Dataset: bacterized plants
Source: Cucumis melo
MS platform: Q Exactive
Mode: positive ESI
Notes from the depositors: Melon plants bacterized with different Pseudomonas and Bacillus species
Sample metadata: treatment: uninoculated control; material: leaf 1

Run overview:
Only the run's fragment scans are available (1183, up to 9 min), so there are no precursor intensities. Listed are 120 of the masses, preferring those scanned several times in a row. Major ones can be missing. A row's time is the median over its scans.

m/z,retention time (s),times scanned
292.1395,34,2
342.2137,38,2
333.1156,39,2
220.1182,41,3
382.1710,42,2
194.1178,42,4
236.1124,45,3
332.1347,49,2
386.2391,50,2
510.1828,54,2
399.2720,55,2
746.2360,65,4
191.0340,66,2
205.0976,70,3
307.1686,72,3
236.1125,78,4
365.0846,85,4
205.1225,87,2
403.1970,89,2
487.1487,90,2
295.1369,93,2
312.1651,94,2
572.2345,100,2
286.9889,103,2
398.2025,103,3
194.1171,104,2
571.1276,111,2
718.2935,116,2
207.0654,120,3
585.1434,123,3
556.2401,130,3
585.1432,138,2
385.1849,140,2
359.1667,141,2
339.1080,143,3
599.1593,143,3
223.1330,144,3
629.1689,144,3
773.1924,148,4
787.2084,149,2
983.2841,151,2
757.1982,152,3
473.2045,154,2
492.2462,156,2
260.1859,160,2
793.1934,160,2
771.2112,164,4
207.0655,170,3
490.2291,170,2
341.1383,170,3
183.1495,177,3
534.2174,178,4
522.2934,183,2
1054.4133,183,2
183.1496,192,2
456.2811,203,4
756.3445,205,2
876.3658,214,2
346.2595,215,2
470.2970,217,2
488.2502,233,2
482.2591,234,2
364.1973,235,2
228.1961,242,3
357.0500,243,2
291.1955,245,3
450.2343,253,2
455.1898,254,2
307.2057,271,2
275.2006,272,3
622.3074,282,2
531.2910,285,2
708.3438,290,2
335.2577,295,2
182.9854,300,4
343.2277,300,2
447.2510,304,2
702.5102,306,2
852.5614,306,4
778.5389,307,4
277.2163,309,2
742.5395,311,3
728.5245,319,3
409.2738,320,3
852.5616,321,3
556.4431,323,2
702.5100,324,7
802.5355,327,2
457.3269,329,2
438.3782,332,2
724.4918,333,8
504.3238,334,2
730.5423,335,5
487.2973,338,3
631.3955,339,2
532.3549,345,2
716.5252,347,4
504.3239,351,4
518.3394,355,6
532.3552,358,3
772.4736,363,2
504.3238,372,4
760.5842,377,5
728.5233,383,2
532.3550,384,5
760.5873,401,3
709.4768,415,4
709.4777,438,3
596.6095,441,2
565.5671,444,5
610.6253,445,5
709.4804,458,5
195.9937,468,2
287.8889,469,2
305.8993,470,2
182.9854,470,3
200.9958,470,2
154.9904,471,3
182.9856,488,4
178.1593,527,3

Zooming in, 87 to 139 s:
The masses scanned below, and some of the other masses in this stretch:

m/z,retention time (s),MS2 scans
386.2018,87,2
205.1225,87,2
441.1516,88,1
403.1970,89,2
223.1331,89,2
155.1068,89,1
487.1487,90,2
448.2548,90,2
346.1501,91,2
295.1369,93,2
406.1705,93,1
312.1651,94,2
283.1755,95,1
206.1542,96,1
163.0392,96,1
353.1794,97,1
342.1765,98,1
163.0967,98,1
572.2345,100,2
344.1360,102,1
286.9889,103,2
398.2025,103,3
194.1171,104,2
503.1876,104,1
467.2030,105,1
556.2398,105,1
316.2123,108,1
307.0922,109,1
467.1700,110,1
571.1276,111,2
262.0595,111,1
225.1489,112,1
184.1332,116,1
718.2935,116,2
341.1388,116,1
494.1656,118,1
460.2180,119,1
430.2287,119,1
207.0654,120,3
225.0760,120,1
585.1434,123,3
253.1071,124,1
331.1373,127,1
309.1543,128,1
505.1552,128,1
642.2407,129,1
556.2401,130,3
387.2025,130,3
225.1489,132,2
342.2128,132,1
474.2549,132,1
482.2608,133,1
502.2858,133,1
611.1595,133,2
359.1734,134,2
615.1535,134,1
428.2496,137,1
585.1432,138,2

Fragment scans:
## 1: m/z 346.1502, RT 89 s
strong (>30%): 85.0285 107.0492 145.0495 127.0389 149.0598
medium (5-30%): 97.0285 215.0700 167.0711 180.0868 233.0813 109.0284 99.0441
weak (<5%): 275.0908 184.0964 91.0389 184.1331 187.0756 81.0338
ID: Tentatively O=C(O)CCc1ccc(OC2OC(CO)C(O)C(O)C2O)cc1 or a related isomer (C15H20O8, [M+NH4]+). Confidence 0.59. Likely class: Organooxygen compounds.

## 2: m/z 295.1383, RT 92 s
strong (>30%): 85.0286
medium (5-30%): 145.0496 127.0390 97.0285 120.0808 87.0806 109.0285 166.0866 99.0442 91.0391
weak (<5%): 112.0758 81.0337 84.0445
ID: Low-mass fragments fit 120.0808 C8H10N+, 99.0442 C5H7O2+, 91.0391 C3H7O3+, 87.0806 C5H11O+, 85.0286 C4H5O2+. Formula candidates: C12H23O8+ 0.15. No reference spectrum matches.

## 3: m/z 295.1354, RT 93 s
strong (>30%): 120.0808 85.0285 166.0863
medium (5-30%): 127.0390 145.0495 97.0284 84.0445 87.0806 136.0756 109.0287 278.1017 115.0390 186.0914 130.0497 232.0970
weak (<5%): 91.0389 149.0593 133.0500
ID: Low-mass fragments fit 127.0390 C6H7O3+, 97.0284 C5H5O2+, 87.0806 C5H11O+, 85.0285 C4H5O2+, 84.0445 C4H6NO+. Formula: undetermined. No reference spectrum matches.

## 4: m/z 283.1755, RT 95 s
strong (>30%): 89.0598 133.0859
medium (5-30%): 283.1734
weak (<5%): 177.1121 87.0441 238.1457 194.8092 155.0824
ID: Likely Hexaethylene glycol, OCCOCCOCCOCCOCCOCCO (C12H26O7, [M+H]+). Confidence 0.83. Likely class: Organooxygen compounds.
Candidates for C12H26O7 [M+H]+, with the chance of each:
  Hexaethylene glycol, OCCOCCOCCOCCOCCOCCO, p=0.83
  something else, p=0.17

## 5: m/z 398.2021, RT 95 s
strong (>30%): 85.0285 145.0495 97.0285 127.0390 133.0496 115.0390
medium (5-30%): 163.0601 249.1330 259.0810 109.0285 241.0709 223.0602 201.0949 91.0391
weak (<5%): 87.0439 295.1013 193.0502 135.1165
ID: Tentatively C=C(C)CCOC1OC(COC2OCC(O)C(O)C2O)C(O)C(O)C1O or a related isomer (C16H28O10, [M+NH4]+). Confidence 0.52. Likely class: Fatty Acyls.
Candidates for C16H28O10 [M+NH4]+, with the chance of each:
  C=C(C)CCOC1OC(COC2OCC(O)C(O)C2O)C(O)C(O)C1O, p=0.08
  C=C(C)CCOC1OC(COC2OC(CO)C(O)C2O)C(O)C(O)C1O, p=0.05
  CCC=CCOC1OC(COC2OCC(O)C(O)C2O)C(O)C(O)C1O, p=0.05
  something else, p=0.82

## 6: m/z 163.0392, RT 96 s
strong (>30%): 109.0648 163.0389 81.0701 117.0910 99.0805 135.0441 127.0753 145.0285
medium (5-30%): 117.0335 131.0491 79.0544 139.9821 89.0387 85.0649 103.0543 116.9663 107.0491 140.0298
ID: Neutral losses: H2O to 145.0285, CO to 135.0441, CH2O2 to 117.0335, C2H2O3 to 89.0387. C9H7O3+; most likely C9H6O3 as [M+H]+. No structure assigned. Much of the strong signal is not assigned to this ion.

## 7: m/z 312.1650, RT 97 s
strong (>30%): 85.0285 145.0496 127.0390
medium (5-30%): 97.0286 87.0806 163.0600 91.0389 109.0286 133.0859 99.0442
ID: C12H26NO8+; most likely C12H22O8 as [M+NH4]+. No structure assigned. Confidence 1.00.

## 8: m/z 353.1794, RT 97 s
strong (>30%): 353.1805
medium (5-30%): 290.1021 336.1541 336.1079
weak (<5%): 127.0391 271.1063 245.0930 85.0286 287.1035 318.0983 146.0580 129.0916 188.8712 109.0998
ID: Ion formula C14H26N4NaO5+; adduct and structure open. Another ion of the same compound would help confirm this.

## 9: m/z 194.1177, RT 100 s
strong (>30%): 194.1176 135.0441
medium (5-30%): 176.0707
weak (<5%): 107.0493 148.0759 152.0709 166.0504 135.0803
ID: Ion formula C11H16NO2+; adduct and structure open. Confidence 1.00.

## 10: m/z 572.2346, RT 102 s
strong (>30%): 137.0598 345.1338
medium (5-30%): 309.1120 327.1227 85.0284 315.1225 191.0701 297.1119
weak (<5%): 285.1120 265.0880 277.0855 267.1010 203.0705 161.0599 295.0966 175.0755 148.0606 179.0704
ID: C26H38NO13+; most likely C26H34O13 as [M+NH4]+. No structure assigned. Confidence 1.00.
Candidates for C26H34O13 [M+NH4]+, with the chance of each:
  COc1cc(C2OCC(O)(Cc3ccc(OC4OC(CO)C(O)C(O)C4O)c(OC)c3)C2(O)CO)ccc1O, p=0.06
  COc1cc(CC2(O)COC(c3ccc(OC4OC(CO)C(O)C(O)C4O)c(OC)c3)C2(O)CO)ccc1O, p=0.04
  something else, p=0.90

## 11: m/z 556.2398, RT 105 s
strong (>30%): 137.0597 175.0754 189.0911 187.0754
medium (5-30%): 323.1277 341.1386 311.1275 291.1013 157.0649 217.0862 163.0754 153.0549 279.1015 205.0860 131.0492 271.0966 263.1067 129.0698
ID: [M+NH4]+ of C26H34O12; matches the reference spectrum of COc1cc(C(O)C2COC(c3ccc(OC4OC(CO)C(O)C(O)C4O)c(OC)c3)C2CO)ccc1O. Isomers are not excluded. Class: Lignans, neolignans and related compounds / Lignan glycosides.

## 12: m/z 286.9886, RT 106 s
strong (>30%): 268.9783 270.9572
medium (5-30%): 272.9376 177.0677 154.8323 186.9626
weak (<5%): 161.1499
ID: Neutral losses: H2O to 268.9783. Formula candidates: C10H8ClN2O4S+ 0.09. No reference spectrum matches.

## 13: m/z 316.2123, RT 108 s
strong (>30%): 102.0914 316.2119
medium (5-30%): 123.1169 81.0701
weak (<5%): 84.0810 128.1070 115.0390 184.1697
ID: C16H30NO5+; most likely C16H29NO5 as [M+H]+. No structure assigned. Confidence 0.91. Likely class: Fatty Acyls.
Candidates for C16H29NO5 [M+H]+, with the chance of each:
  COC(=O)CCC(=O)OCCN1C(C)(C)CC(O)CC1(C)C, p=0.11
  CC1(C)CC(OC(=O)CCCC(=O)O)CC(C)(C)N1CCO (in silico), p=0.03
  COC(=O)CCC(=O)OC1CC(C)(C)N(CCO)C(C)(C)C1 (in silico), p=0.03
  something else, p=0.83

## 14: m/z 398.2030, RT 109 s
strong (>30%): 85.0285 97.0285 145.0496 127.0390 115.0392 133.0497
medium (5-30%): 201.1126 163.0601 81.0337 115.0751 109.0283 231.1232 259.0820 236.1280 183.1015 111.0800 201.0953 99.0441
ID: Tentatively C=C(C)CCOC1OC(COC2OCC(O)C(O)C2O)C(O)C(O)C1O or a related isomer (C16H28O10, [M+NH4]+). Confidence 0.52. Likely class: Fatty Acyls.
Candidates for C16H28O10 [M+NH4]+, with the chance of each:
  C=C(C)CCOC1OC(COC2OCC(O)C(O)C2O)C(O)C(O)C1O, p=0.08
  C=C(C)CCOC1OC(COC2OC(CO)C(O)C2O)C(O)C(O)C1O, p=0.05
  CCC=CCOC1OC(COC2OCC(O)C(O)C2O)C(O)C(O)C1O, p=0.05
  something else, p=0.82

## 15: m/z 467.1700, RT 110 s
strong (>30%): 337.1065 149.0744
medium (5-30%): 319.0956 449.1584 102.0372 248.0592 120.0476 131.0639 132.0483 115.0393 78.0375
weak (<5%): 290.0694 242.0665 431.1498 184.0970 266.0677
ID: Neutral losses: H2O to 449.1584. Low-mass fragments fit 115.0393 C5H7O3+. Formula candidates: C18H31N2O10S+ 0.26. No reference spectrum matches.

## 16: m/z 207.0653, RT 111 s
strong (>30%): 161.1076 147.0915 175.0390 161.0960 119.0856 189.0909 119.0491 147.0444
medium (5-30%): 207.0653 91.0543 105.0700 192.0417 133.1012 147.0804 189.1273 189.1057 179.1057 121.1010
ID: Neutral losses: CH4O to 175.0390, C2H4O2 to 147.0444. Tentative composition C11H11O4+.

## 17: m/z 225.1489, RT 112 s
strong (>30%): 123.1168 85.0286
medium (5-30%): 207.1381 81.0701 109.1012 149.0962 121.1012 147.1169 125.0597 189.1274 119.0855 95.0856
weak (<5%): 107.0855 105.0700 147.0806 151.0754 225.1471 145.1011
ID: Ion formula C13H21O3+; adduct and structure open. Confidence 1.00.

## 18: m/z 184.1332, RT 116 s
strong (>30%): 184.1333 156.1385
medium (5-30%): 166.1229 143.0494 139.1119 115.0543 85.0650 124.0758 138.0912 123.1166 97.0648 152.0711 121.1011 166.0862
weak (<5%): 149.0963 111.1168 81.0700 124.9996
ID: Neutral losses: H2O to 166.1229, CO to 156.1385, CH3NO to 139.1119, C2H6O to 138.0912. Likely Methyprylon, CCC1(CC)C(=O)NCC(C)C1=O (C10H17NO2, [M+H]+). Confidence 0.87. Likely class: Piperidines.
Candidates for C10H17NO2 [M+H]+, with the chance of each:
  Methyprylon, CCC1(CC)C(=O)NCC(C)C1=O, p=0.87
  something else, p=0.13

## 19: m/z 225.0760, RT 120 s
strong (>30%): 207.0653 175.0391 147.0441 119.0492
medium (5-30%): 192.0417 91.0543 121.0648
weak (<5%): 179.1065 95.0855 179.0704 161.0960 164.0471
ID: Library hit: Sinapic acid; C11H12O5; [M+H]+; COc1cc(C=CC(=O)O)cc(OC)c1O. Class: Phenylpropanoids and polyketides / Cinnamic acids and derivatives.

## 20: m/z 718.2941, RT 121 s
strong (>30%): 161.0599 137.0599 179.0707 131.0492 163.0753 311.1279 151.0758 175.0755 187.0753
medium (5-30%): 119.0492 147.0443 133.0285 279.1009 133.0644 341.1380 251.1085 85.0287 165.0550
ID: C32H48NO17+; most likely C32H44O17 as [M+NH4]+. No structure assigned. Confidence 0.98.
Candidates for C32H44O17 [M+NH4]+, with the chance of each:
  COc1cc(C=CCOC2OC(CO)C(O)C(O)C2O)ccc1OC(CO)C(O)c1ccc(OC2OC(CO)C(O)C(O)C2O)c(OC)c1, p=0.14
  COc1cc(C=CCO)ccc1OC(CO)C(OC1OC(CO)C(O)C(O)C1O)c1ccc(OC2OC(CO)C(O)C(O)C2O)c(OC)c1 (in silico), p=0.03
  something else, p=0.83

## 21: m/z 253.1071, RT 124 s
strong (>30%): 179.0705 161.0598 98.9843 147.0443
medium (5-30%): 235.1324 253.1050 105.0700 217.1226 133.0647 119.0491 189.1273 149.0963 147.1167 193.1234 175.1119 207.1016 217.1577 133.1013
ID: C13H17O5+; most likely C13H16O5 as [M+H]+. No structure assigned. Confidence 0.84.

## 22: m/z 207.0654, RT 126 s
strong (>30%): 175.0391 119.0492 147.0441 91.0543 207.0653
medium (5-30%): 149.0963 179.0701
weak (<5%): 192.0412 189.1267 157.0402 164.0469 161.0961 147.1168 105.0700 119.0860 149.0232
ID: Comes out with scan 19, and together they fit one molecule, C11H12O5, as [M+H]+ there and [M+H-H2O]+ here. The ion is then C11H11O4+.

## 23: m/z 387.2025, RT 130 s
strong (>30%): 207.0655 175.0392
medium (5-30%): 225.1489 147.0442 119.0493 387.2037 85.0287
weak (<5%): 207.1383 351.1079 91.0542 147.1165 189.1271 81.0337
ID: C19H31O8+; most likely C19H30O8 as [M+H]+. No structure assigned. Confidence 0.94.
Candidates for C19H30O8 [M+H]+, with the chance of each:
  CC1=CC(=O)CC(C)(C)C1=CC(O)C(C)OC1OC(CO)C(O)C(O)C1O, p=0.10
  something else, p=0.90

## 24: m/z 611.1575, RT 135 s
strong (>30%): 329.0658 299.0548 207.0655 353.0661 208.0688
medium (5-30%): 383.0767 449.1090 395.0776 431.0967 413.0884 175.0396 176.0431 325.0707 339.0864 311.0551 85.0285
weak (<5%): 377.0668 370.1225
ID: Ion formula C27H31O16+; adduct and structure open. Confidence 1.00. Likely class: Flavonoids.

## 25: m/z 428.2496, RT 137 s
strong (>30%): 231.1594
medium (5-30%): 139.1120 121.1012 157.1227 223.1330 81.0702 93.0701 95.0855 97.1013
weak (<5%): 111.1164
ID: Low-mass fragments fit 157.1227 C9H17O2+, 139.1120 C9H15O+, 121.1012 C9H13+, 93.0701 C7H9+, 81.0702 C6H9+. Formula candidates: C18H38NO10+ 0.80. The first would be C18H34O10 as [M+NH4]+. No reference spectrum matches.

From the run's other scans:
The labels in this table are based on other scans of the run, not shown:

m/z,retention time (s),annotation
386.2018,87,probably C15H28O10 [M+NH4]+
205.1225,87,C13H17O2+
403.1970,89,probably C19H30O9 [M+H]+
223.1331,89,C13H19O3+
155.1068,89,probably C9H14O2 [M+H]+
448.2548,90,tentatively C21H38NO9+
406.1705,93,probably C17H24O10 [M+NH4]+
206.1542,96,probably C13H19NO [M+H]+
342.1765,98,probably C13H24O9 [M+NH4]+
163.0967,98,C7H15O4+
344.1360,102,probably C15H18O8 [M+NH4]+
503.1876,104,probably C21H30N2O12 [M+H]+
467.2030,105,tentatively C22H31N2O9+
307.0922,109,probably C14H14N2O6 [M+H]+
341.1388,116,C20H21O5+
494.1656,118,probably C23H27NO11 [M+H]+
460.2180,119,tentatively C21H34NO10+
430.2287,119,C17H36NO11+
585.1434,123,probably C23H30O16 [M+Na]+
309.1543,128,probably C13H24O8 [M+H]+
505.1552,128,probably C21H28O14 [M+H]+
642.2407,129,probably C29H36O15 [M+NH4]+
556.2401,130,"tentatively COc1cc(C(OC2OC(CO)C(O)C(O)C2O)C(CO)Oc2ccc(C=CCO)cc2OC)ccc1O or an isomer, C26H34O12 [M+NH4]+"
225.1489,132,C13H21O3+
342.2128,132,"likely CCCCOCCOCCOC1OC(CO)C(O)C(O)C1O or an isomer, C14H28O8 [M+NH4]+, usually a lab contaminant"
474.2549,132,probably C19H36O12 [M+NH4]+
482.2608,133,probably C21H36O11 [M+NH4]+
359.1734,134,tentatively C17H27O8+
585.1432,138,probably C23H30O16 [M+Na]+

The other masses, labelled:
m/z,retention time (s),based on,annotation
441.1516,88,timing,probably [M+K]+ of the molecule that gives 403.1970 (C19H30O9)
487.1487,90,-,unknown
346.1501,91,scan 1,"tentatively O=C(O)CCc1ccc(OC2OC(CO)C(O)C(O)C2O)cc1 or an isomer, C15H20O8 [M+NH4]+"
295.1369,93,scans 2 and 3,unknown
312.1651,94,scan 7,probably C12H22O8 [M+NH4]+
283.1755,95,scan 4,"likely Hexaethylene glycol, C12H26O7 [M+H]+, usually a lab contaminant"
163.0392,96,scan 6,probably C9H6O3 [M+H]+ (the spectrum may be mixed)
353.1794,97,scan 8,probably C14H26N4NaO5+
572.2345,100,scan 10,probably C26H34O13 [M+NH4]+
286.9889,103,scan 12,unknown
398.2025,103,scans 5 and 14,"tentatively C=C(C)CCOC1OC(COC2OCC(O)C(O)C2O)C(O)C(O)C1O or an isomer, C16H28O10 [M+NH4]+"
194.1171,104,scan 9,C11H16NO2+
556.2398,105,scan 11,"putatively COc1cc(C(O)C2COC(c3ccc(OC4OC(CO)C(O)C(O)C4O)c(OC)c3)C2CO)ccc1O or an isomer, C26H34O12 [M+NH4]+"
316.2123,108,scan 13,probably C16H29NO5 [M+H]+
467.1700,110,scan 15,unknown
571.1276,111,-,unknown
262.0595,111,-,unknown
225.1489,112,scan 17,C13H21O3+
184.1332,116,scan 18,"likely Methyprylon, C10H17NO2 [M+H]+"
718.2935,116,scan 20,probably C32H44O17 [M+NH4]+
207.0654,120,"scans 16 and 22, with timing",probably [M+H-H2O]+ of the molecule that gives 225.0760 (putatively Sinapic acid)
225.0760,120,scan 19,"putatively Sinapic acid, C11H12O5 [M+H]+"
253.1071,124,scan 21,probably C13H16O5 [M+H]+
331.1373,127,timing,probably [M+Na]+ of the molecule that gives 309.1543 (C13H24O8)
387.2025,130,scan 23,probably C19H30O8 [M+H]+
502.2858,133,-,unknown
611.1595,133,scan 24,C27H31O16+
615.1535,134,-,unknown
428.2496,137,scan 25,unknown

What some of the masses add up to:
- At 89 s, 2 masses probably come from one molecule, C19H30O9: 403.1970 [M+H]+ and 441.1516 [M+K]+.
- At 120 s, 2 masses probably come from one molecule, putatively Sinapic acid (C11H12O5): 225.0760 [M+H]+ and 207.0654 [M+H-H2O]+.
- At 128 s, 2 masses probably come from one molecule, C13H24O8: 309.1543 [M+H]+ and 331.1373 [M+Na]+.